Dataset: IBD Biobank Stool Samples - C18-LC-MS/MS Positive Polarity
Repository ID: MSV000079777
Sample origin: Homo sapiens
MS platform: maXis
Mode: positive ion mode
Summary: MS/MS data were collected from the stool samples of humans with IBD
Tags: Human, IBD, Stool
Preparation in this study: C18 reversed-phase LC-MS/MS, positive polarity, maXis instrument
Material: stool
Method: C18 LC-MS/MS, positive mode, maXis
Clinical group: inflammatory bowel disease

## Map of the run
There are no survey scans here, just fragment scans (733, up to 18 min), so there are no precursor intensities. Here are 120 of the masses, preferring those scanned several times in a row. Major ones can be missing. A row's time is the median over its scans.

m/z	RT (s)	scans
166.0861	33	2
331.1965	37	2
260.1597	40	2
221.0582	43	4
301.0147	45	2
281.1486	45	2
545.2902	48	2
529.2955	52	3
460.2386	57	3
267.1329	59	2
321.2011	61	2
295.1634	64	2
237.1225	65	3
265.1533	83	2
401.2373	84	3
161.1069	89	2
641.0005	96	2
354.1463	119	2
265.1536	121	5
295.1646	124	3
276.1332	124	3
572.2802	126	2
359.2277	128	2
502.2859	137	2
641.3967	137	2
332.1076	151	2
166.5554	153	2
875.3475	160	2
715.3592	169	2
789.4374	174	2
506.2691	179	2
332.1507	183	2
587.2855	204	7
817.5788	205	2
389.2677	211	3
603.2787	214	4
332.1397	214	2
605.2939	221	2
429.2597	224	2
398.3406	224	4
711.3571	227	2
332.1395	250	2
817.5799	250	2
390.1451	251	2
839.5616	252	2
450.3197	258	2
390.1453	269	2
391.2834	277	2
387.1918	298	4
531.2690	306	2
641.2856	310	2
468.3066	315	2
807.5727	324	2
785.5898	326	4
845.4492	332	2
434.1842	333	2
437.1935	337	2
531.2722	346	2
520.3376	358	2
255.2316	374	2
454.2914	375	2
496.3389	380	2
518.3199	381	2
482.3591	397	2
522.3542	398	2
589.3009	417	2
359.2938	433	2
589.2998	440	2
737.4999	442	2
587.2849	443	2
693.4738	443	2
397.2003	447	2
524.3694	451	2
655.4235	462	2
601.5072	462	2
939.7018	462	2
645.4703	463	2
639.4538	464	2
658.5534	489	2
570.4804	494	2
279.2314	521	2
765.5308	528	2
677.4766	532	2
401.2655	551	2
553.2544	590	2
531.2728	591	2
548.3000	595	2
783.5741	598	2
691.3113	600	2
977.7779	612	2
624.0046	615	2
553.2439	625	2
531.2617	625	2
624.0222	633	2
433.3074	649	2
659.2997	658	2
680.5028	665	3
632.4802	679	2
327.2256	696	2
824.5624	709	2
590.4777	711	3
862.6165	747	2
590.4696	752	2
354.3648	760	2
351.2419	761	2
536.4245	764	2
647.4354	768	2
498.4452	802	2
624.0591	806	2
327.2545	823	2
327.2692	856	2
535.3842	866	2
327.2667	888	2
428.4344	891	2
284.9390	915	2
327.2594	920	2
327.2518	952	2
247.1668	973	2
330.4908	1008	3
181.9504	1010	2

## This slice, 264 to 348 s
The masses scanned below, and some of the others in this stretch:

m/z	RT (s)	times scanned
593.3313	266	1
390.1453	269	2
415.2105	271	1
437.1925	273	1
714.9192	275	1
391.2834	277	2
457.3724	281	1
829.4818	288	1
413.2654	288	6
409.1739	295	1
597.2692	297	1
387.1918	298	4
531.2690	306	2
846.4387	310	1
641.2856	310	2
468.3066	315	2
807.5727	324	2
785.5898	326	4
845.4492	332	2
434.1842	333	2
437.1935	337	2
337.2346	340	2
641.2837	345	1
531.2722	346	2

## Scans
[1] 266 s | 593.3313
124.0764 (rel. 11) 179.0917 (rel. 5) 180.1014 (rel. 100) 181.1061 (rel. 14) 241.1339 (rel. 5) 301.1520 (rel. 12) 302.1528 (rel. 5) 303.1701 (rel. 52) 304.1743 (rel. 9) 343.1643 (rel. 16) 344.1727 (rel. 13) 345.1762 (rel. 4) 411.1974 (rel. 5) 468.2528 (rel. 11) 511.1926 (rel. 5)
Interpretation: C33H45N4O6+; most likely C33H44N4O6 as [M+H]+. No structure assigned. Class: Tetrapyrroles and derivatives.
Possible structures for C33H44N4O6 [M+H]+ (probability):
Urobilinogen, CCC1=C(C)C(Cc2[nH]c(Cc3[nH]c(CC4NC(=O)C(C)=C4CC)c(C)c3CCC(=O)O)c(CCC(=O)O)c2C)NC1=O (0.47)
CCC1=C(C)C(Cc2[nH]c(Cc3[nH]c(CC4NC(=O)C(CC)=C4C)c(C)c3CCC(=O)O)c(CCC(=O)O)c2C)NC1=O (0.14)
something else (0.39)
Annotated peaks:
m/z 468.2528 C31H34NO3+
m/z 344.1727 C22H22N3O+
m/z 343.1643 C19H23N2O4+
m/z 303.1701 C17H23N2O3+
m/z 301.1520 C17H21N2O3+
m/z 241.1339 C15H17N2O+
m/z 180.1014 C10H14NO2+

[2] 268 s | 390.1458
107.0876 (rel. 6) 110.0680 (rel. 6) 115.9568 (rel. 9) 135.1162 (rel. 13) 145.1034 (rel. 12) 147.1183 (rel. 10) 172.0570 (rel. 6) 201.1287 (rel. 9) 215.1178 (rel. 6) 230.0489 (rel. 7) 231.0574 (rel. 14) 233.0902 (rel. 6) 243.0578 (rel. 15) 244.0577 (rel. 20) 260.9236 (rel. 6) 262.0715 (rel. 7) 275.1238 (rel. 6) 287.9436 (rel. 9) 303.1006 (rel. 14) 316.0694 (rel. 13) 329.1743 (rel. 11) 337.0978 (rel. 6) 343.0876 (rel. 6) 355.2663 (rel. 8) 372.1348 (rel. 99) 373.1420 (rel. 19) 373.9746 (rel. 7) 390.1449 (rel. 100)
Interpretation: Formula only (level 4): C20H21F2N3OS, [M+H]+.
Annotated peaks:
m/z 390.1449 C20H22F2N3OS+ precursor
m/z 373.1420 C20H21F2N3S+•
m/z 372.1348 C20H20F2N3S+ (loss of H2O)
m/z 316.0694 C16H12F2N3S+ (loss of C4H10O)
m/z 303.1006 C18H17F2S+ (loss of C2H5N3O)
m/z 244.0577 C14H11FNS+
m/z 243.0578 C13H11N2OS+
m/z 233.0902 C10H15F2N2S+
m/z 231.0574 C12H11N2OS+
m/z 215.1178 C13H15N2O+
m/z 172.0570 C8H8F2NO+
m/z 147.1183 C8H16FO+
m/z 145.1034 C8H17S+
m/z 135.1162 C10H15+

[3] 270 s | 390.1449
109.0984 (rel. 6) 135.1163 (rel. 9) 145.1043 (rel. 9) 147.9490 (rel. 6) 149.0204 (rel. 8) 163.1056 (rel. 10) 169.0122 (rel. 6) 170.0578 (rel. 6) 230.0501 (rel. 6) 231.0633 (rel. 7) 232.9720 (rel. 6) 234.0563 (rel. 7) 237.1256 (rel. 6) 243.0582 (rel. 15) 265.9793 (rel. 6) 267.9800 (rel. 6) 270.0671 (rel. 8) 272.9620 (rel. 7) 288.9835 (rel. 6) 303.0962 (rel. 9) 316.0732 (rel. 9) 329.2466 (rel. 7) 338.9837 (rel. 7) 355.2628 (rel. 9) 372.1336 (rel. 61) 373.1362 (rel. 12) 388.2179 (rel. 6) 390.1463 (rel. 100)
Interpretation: Precursor loses H2O to 372.1336. Fragments with one fitting formula: 135.1163 C10H15+. No confident formula. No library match.

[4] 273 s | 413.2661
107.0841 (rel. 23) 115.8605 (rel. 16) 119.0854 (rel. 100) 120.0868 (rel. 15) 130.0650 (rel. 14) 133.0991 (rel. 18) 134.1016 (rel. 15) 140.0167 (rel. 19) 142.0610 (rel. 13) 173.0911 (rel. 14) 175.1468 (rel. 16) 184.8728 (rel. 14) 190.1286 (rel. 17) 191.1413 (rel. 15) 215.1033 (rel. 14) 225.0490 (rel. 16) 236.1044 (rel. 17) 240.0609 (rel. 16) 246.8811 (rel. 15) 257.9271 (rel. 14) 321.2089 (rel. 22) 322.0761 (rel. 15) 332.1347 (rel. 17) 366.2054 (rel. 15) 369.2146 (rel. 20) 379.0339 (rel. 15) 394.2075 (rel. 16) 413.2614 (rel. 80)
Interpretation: Fragments with one fitting formula: 173.0911 C7H13N2O3+, 130.0650 C9H8N+, 119.0854 C9H11+. No confident formula. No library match.

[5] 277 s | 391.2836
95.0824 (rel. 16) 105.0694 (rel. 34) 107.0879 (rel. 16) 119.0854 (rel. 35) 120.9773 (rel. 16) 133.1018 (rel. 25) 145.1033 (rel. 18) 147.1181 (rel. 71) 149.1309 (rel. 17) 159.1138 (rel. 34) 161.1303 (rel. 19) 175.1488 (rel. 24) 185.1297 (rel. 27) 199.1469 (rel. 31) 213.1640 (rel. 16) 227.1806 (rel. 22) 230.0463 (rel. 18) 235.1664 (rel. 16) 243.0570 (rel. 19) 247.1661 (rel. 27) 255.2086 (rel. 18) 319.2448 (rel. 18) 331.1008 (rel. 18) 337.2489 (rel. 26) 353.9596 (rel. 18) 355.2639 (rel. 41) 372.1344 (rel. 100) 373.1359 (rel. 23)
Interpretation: Ion formula C24H39O4+; adduct and structure open. Much of the strong signal is not assigned to this ion.

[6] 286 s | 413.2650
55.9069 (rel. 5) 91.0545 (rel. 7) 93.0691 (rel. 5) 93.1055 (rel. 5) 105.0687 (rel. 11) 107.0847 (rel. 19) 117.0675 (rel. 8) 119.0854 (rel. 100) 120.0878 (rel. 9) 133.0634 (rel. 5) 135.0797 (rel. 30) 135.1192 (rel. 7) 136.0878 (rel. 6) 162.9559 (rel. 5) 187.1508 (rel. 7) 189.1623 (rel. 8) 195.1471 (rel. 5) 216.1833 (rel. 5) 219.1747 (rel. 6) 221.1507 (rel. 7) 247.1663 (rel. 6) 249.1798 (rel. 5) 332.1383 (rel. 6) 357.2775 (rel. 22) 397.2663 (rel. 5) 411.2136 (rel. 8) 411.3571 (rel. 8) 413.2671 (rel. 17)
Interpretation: Ion formula probably C24H38NaO4+.
Annotated peaks:
m/z 413.2671 C24H38NaO4+ precursor
m/z 247.1663 C14H24NaO2+
m/z 221.1507 C12H22NaO2+
m/z 219.1747 C15H23O+
m/z 189.1623 C14H21+
m/z 135.0797 C9H11O+
m/z 133.0634 C9H9O+
m/z 119.0854 C9H11+
m/z 107.0847 C8H11+
m/z 105.0687 C8H9+
m/z 93.0691 C7H9+
m/z 91.0545 C7H7+

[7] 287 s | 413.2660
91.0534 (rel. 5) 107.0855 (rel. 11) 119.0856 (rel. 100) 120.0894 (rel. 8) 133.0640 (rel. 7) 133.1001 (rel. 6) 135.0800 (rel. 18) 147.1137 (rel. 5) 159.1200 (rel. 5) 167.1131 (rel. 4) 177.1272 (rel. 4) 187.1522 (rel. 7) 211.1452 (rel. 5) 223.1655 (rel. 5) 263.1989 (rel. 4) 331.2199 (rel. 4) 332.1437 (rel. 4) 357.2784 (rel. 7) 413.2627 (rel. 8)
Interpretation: C24H38NaO4+; most likely C24H38O4 as [M+Na]+. No structure assigned.
Possible structures for C24H38O4 [M+Na]+ (probability):
CC(CCC(=O)O)C1CCC2C3CC(=O)C4CC(O)CCC4(C)C3CCC12C (0.25)
7alpha-hydroxy-3-oxo-5beta-cholan-24-oate, CC(CCC(=O)O)C1CCC2C3C(O)CC4CC(=O)CCC4(C)C3CCC12C (0.14)
12alpha-hydroxy-3-oxo-5beta-cholan-24-oate, CC(CCC(=O)O)C1CCC2C3CCC4CC(=O)CCC4(C)C3CC(O)C12C (0.14)
something else (0.47)
Annotated peaks:
m/z 413.2627 C24H38NaO4+ precursor
m/z 263.1989 C17H27O2+
m/z 223.1655 C12H24NaO2+
m/z 177.1272 C12H17O+
m/z 135.0800 C9H11O+
m/z 133.1001 C10H13+
m/z 133.0640 C9H9O+
m/z 119.0856 C9H11+
m/z 107.0855 C8H11+
m/z 91.0534 C7H7+

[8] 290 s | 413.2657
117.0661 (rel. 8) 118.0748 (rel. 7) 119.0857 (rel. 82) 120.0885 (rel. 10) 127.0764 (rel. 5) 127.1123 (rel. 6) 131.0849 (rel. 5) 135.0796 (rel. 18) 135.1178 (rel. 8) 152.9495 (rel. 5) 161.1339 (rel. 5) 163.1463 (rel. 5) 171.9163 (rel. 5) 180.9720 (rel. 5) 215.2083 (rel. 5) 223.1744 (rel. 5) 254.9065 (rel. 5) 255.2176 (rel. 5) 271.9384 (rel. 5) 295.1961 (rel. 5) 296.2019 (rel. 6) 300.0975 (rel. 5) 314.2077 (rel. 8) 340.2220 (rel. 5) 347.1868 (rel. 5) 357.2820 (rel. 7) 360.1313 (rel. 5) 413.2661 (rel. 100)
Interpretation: Ion formula probably C24H38NaO4+.
Annotated peaks:
m/z 413.2661 C24H38NaO4+ precursor
m/z 135.0796 C9H11O+
m/z 131.0849 C10H11+
m/z 119.0857 C9H11+

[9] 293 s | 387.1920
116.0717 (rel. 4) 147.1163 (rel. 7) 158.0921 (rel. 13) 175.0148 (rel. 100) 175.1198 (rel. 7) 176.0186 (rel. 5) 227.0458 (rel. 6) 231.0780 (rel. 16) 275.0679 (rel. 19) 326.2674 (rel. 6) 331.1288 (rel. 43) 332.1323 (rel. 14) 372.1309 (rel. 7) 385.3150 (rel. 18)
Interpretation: Ion formula probably C21H27N2O5+. This scan alone may not settle the call.

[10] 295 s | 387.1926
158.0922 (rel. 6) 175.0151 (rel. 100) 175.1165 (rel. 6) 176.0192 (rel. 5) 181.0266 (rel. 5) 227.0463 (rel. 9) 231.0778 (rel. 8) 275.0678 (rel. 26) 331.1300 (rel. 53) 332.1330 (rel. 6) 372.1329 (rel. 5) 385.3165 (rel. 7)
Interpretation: Ion formula probably C19H32O6P+.
Possible structures for C19H31O6P [M+H]+ (probability):
CC(C)(C)c1ccc(OP2(=O)OCC(CO)(CO)CO2)c(C(C)(C)C)c1 (in silico) (0.18)
something else (0.82)
Annotated peaks:
m/z 331.1300 C15H24O6P+ (loss of C4H8)
m/z 275.0678 C11H16O6P+
m/z 231.0778 C10H16O4P+
m/z 227.0463 C10H12O4P+
m/z 175.0151 C6H8O4P+

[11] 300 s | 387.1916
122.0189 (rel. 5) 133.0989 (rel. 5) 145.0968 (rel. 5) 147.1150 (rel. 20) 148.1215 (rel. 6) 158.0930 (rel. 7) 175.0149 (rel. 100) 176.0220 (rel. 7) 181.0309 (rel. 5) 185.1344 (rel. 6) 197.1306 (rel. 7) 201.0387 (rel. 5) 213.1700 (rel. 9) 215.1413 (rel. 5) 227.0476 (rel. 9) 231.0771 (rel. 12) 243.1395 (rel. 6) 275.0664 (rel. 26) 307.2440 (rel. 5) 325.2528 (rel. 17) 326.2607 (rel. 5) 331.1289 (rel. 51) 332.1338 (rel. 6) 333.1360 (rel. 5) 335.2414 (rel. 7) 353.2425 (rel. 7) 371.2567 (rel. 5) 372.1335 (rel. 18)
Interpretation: Ion formula probably C21H27N2O5+.

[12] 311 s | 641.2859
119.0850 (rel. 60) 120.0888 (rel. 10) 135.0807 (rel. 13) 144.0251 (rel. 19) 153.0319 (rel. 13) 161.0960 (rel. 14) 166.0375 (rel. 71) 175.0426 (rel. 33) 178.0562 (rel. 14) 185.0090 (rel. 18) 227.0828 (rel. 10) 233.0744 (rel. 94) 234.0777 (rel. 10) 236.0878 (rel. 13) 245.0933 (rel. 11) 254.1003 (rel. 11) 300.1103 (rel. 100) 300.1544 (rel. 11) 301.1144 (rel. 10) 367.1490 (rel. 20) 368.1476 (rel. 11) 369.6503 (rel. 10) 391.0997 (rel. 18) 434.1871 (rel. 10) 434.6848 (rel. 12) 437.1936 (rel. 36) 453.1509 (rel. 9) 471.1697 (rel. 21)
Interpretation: Fragments with one fitting formula: 135.0807 C9H11O+, 119.0850 C9H11+. No confident formula. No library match.

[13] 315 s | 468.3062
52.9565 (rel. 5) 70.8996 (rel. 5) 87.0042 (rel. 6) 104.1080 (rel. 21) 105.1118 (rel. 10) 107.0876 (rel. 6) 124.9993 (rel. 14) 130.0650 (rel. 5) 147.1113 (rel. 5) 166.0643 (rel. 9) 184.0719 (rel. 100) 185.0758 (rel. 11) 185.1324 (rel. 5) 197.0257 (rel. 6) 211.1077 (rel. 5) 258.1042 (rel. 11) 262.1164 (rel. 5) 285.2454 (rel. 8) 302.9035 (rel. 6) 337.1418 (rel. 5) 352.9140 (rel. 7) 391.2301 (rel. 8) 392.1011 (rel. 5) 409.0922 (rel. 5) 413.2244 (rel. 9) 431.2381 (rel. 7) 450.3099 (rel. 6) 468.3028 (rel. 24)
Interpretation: Fragments are those of a lysophosphatidylcholine. Mass fits LPC 14:0, C22H46NO7P, as [M+H]+.
Annotated peaks:
m/z 468.3028 C22H47NO7P+ precursor
m/z 211.1077 C8H20O4P+
m/z 185.1324 C14H17+
m/z 184.0719 C5H15NO4P+
m/z 166.0643 C12H8N+
m/z 130.0650 C9H8N+
m/z 124.9993 C2H6O4P+

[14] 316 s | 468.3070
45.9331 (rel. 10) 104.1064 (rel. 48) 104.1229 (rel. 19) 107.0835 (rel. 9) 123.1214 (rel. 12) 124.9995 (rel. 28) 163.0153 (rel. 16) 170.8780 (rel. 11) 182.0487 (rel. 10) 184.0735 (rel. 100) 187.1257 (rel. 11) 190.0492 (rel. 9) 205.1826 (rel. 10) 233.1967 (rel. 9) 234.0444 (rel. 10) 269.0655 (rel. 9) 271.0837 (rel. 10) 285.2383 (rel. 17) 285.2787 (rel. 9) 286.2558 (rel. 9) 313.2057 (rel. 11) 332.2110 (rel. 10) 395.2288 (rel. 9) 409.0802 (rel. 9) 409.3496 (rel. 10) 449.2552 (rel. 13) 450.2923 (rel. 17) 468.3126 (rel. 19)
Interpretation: Lipid: LPC 14:0 (C22H46NO7P, [M+H]+).
Annotated peaks:
m/z 285.2787 C18H37O2+
m/z 184.0735 C5H15NO4P+
m/z 163.0153 C5H8O4P+
m/z 124.9995 C2H6O4P+
m/z 104.1064 C5H14NO+

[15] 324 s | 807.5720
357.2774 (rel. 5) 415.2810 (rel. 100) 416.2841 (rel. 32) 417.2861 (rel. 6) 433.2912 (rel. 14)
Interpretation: Ion formula C48H80NaO8+; adduct and structure open. Class: Steroids and steroid derivatives.
Annotated peaks:
m/z 357.2774 C24H37O2+

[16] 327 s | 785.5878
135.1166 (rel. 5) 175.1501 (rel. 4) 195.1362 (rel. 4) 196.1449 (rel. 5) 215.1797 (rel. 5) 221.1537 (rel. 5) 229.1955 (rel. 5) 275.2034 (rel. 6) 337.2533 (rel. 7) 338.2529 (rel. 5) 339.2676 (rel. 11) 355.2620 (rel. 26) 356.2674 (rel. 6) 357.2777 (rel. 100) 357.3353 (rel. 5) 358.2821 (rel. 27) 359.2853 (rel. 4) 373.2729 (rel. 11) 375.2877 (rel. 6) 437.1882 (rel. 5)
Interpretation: Ion formula C48H81O8+; adduct and structure open.
Annotated peaks:
m/z 375.2877 C24H39O3+
m/z 373.2729 C24H37O3+
m/z 357.3353 C22H45O3+
m/z 357.2777 C24H37O2+
m/z 355.2620 C24H35O2+
m/z 339.2676 C24H35O+
m/z 337.2533 C24H33O+
m/z 229.1955 C17H25+
m/z 221.1537 C14H21O2+
m/z 215.1797 C16H23+
m/z 195.1362 C12H19O2+
m/z 135.1166 C10H15+

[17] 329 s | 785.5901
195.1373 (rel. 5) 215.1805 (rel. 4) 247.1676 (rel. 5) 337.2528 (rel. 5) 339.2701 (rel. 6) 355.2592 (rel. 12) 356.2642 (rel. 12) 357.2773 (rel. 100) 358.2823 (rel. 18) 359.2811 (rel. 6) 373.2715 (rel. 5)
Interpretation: Ion formula C48H81O8+; adduct and structure open. This scan alone may not settle the call.
Annotated peaks:
m/z 373.2715 C24H37O3+
m/z 357.2773 C24H37O2+
m/z 337.2528 C24H33O+
m/z 247.1676 C16H23O2+
m/z 195.1373 C12H19O2+

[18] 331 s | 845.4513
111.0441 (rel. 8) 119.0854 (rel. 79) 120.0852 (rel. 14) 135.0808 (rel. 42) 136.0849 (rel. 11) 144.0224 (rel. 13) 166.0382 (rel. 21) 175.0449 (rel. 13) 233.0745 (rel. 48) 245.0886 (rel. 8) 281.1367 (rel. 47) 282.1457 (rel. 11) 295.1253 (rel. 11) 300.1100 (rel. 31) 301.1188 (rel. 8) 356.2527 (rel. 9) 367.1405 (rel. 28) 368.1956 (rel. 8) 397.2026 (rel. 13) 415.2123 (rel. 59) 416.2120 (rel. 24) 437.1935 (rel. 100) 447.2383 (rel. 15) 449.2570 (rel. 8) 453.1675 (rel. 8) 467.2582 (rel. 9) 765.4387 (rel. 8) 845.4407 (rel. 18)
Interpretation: Fragments with one fitting formula: 135.0808 C9H11O+, 119.0854 C9H11+, 111.0441 C6H7O2+. No confident formula. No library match.

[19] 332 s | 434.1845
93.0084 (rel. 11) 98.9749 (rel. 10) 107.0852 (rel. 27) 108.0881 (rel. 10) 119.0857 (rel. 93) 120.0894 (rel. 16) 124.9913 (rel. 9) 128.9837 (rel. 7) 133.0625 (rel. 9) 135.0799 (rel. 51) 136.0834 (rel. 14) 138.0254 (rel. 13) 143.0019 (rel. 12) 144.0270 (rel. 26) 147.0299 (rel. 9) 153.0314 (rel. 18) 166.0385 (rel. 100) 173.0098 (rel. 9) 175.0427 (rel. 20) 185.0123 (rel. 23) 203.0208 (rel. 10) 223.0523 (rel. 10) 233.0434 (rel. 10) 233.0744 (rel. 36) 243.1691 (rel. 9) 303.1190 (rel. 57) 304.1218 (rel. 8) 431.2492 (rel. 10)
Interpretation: Fragments with one fitting formula: 119.0857 C9H11+, 107.0852 C8H11+. No confident formula. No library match.

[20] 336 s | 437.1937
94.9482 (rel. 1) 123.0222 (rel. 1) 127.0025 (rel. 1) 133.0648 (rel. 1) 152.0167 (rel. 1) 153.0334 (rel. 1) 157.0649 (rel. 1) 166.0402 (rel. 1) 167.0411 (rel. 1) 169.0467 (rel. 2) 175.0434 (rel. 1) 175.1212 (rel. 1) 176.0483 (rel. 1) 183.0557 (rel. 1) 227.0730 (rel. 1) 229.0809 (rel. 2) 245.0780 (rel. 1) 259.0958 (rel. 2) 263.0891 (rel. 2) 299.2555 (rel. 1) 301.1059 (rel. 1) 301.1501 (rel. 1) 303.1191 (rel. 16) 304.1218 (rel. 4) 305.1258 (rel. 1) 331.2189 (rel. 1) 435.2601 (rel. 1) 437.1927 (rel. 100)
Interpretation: Ion formula probably C24H30NaO6+. This scan alone may not settle the call.
Possible structures for C24H30O6 [M+Na]+ (probability):
Eplerenone, COC(=O)C1CC2=CC(=O)CCC2(C)C23OC2CC2(C)C(CCC24CCC(=O)O4)C13 (0.19)
Dimethyldibenzylidene sorbitol, Cc1ccc(C2OC3COC(c4ccc(C)c(C)c4)OC3C(C(O)CO)O2)cc1C (0.08)
CCc1ccc(C2OC3COC(c4ccc(CC)cc4)OC3C(C(O)CO)O2)cc1 (0.04)
Cc1cc(C)cc(C2OC3COC(c4cc(C)cc(C)c4)OC3C(C(O)CO)O2)c1 (0.03)
something else (0.66)
Annotated peaks:
m/z 437.1927 C24H30NaO6+ precursor
m/z 303.1191 C15H20NaO5+
m/z 301.1059 C17H17O5+
m/z 259.0958 C15H15O4+
m/z 245.0780 C12H14NaO4+
m/z 169.0467 C6H10NaO4+
m/z 157.0649 C11H9O+
m/z 133.0648 C9H9O+
m/z 127.0025 C5H3O4+

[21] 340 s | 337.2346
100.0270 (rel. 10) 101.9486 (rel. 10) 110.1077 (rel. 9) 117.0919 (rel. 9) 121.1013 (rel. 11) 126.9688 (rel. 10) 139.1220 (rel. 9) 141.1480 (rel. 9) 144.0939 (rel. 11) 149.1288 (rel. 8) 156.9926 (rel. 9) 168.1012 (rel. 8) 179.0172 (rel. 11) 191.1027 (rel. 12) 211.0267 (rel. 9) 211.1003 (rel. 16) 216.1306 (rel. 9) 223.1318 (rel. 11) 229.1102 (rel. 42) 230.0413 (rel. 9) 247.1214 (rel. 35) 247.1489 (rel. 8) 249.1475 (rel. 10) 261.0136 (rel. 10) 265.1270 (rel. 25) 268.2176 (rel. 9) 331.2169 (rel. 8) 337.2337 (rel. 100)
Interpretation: Fragments with one fitting formula: 139.1220 C8H15N2+, 121.1013 C9H13+. No confident formula. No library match.

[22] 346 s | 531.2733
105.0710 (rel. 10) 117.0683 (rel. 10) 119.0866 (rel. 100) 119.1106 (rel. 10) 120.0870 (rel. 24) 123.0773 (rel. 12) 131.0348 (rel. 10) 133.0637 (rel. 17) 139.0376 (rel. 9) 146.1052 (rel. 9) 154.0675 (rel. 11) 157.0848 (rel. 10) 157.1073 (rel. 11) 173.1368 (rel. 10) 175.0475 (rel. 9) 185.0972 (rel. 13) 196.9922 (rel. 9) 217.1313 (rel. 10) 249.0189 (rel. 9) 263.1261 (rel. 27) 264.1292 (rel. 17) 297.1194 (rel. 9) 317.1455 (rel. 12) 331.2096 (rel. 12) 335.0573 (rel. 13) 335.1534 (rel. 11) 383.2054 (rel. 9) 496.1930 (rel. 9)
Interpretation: Fragments with one fitting formula: 157.1073 C6H13N4O+. No confident formula. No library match.

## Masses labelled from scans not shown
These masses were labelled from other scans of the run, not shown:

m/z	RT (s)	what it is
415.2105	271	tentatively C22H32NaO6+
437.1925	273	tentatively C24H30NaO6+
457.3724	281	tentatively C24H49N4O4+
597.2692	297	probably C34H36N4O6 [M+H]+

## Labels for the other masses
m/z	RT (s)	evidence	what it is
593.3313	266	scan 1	probably C33H44N4O6 [M+H]+
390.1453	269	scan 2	probably C20H21F2N3OS [M+H]+
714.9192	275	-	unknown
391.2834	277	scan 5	probably C24H39O4+ (the spectrum may be mixed)
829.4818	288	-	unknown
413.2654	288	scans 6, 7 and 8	probably C24H38O4 [M+Na]+
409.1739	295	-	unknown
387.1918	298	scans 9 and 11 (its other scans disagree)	tentatively C21H27N2O5+
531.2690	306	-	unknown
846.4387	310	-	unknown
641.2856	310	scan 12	unknown
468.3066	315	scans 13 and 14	LPC 14:0, C22H46NO7P [M+H]+
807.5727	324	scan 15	C48H80NaO8+
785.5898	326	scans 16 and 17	C48H81O8+
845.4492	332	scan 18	unknown
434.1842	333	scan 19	unknown
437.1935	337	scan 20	tentatively C24H30NaO6+
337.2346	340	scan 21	unknown
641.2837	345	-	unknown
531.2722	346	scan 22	unknown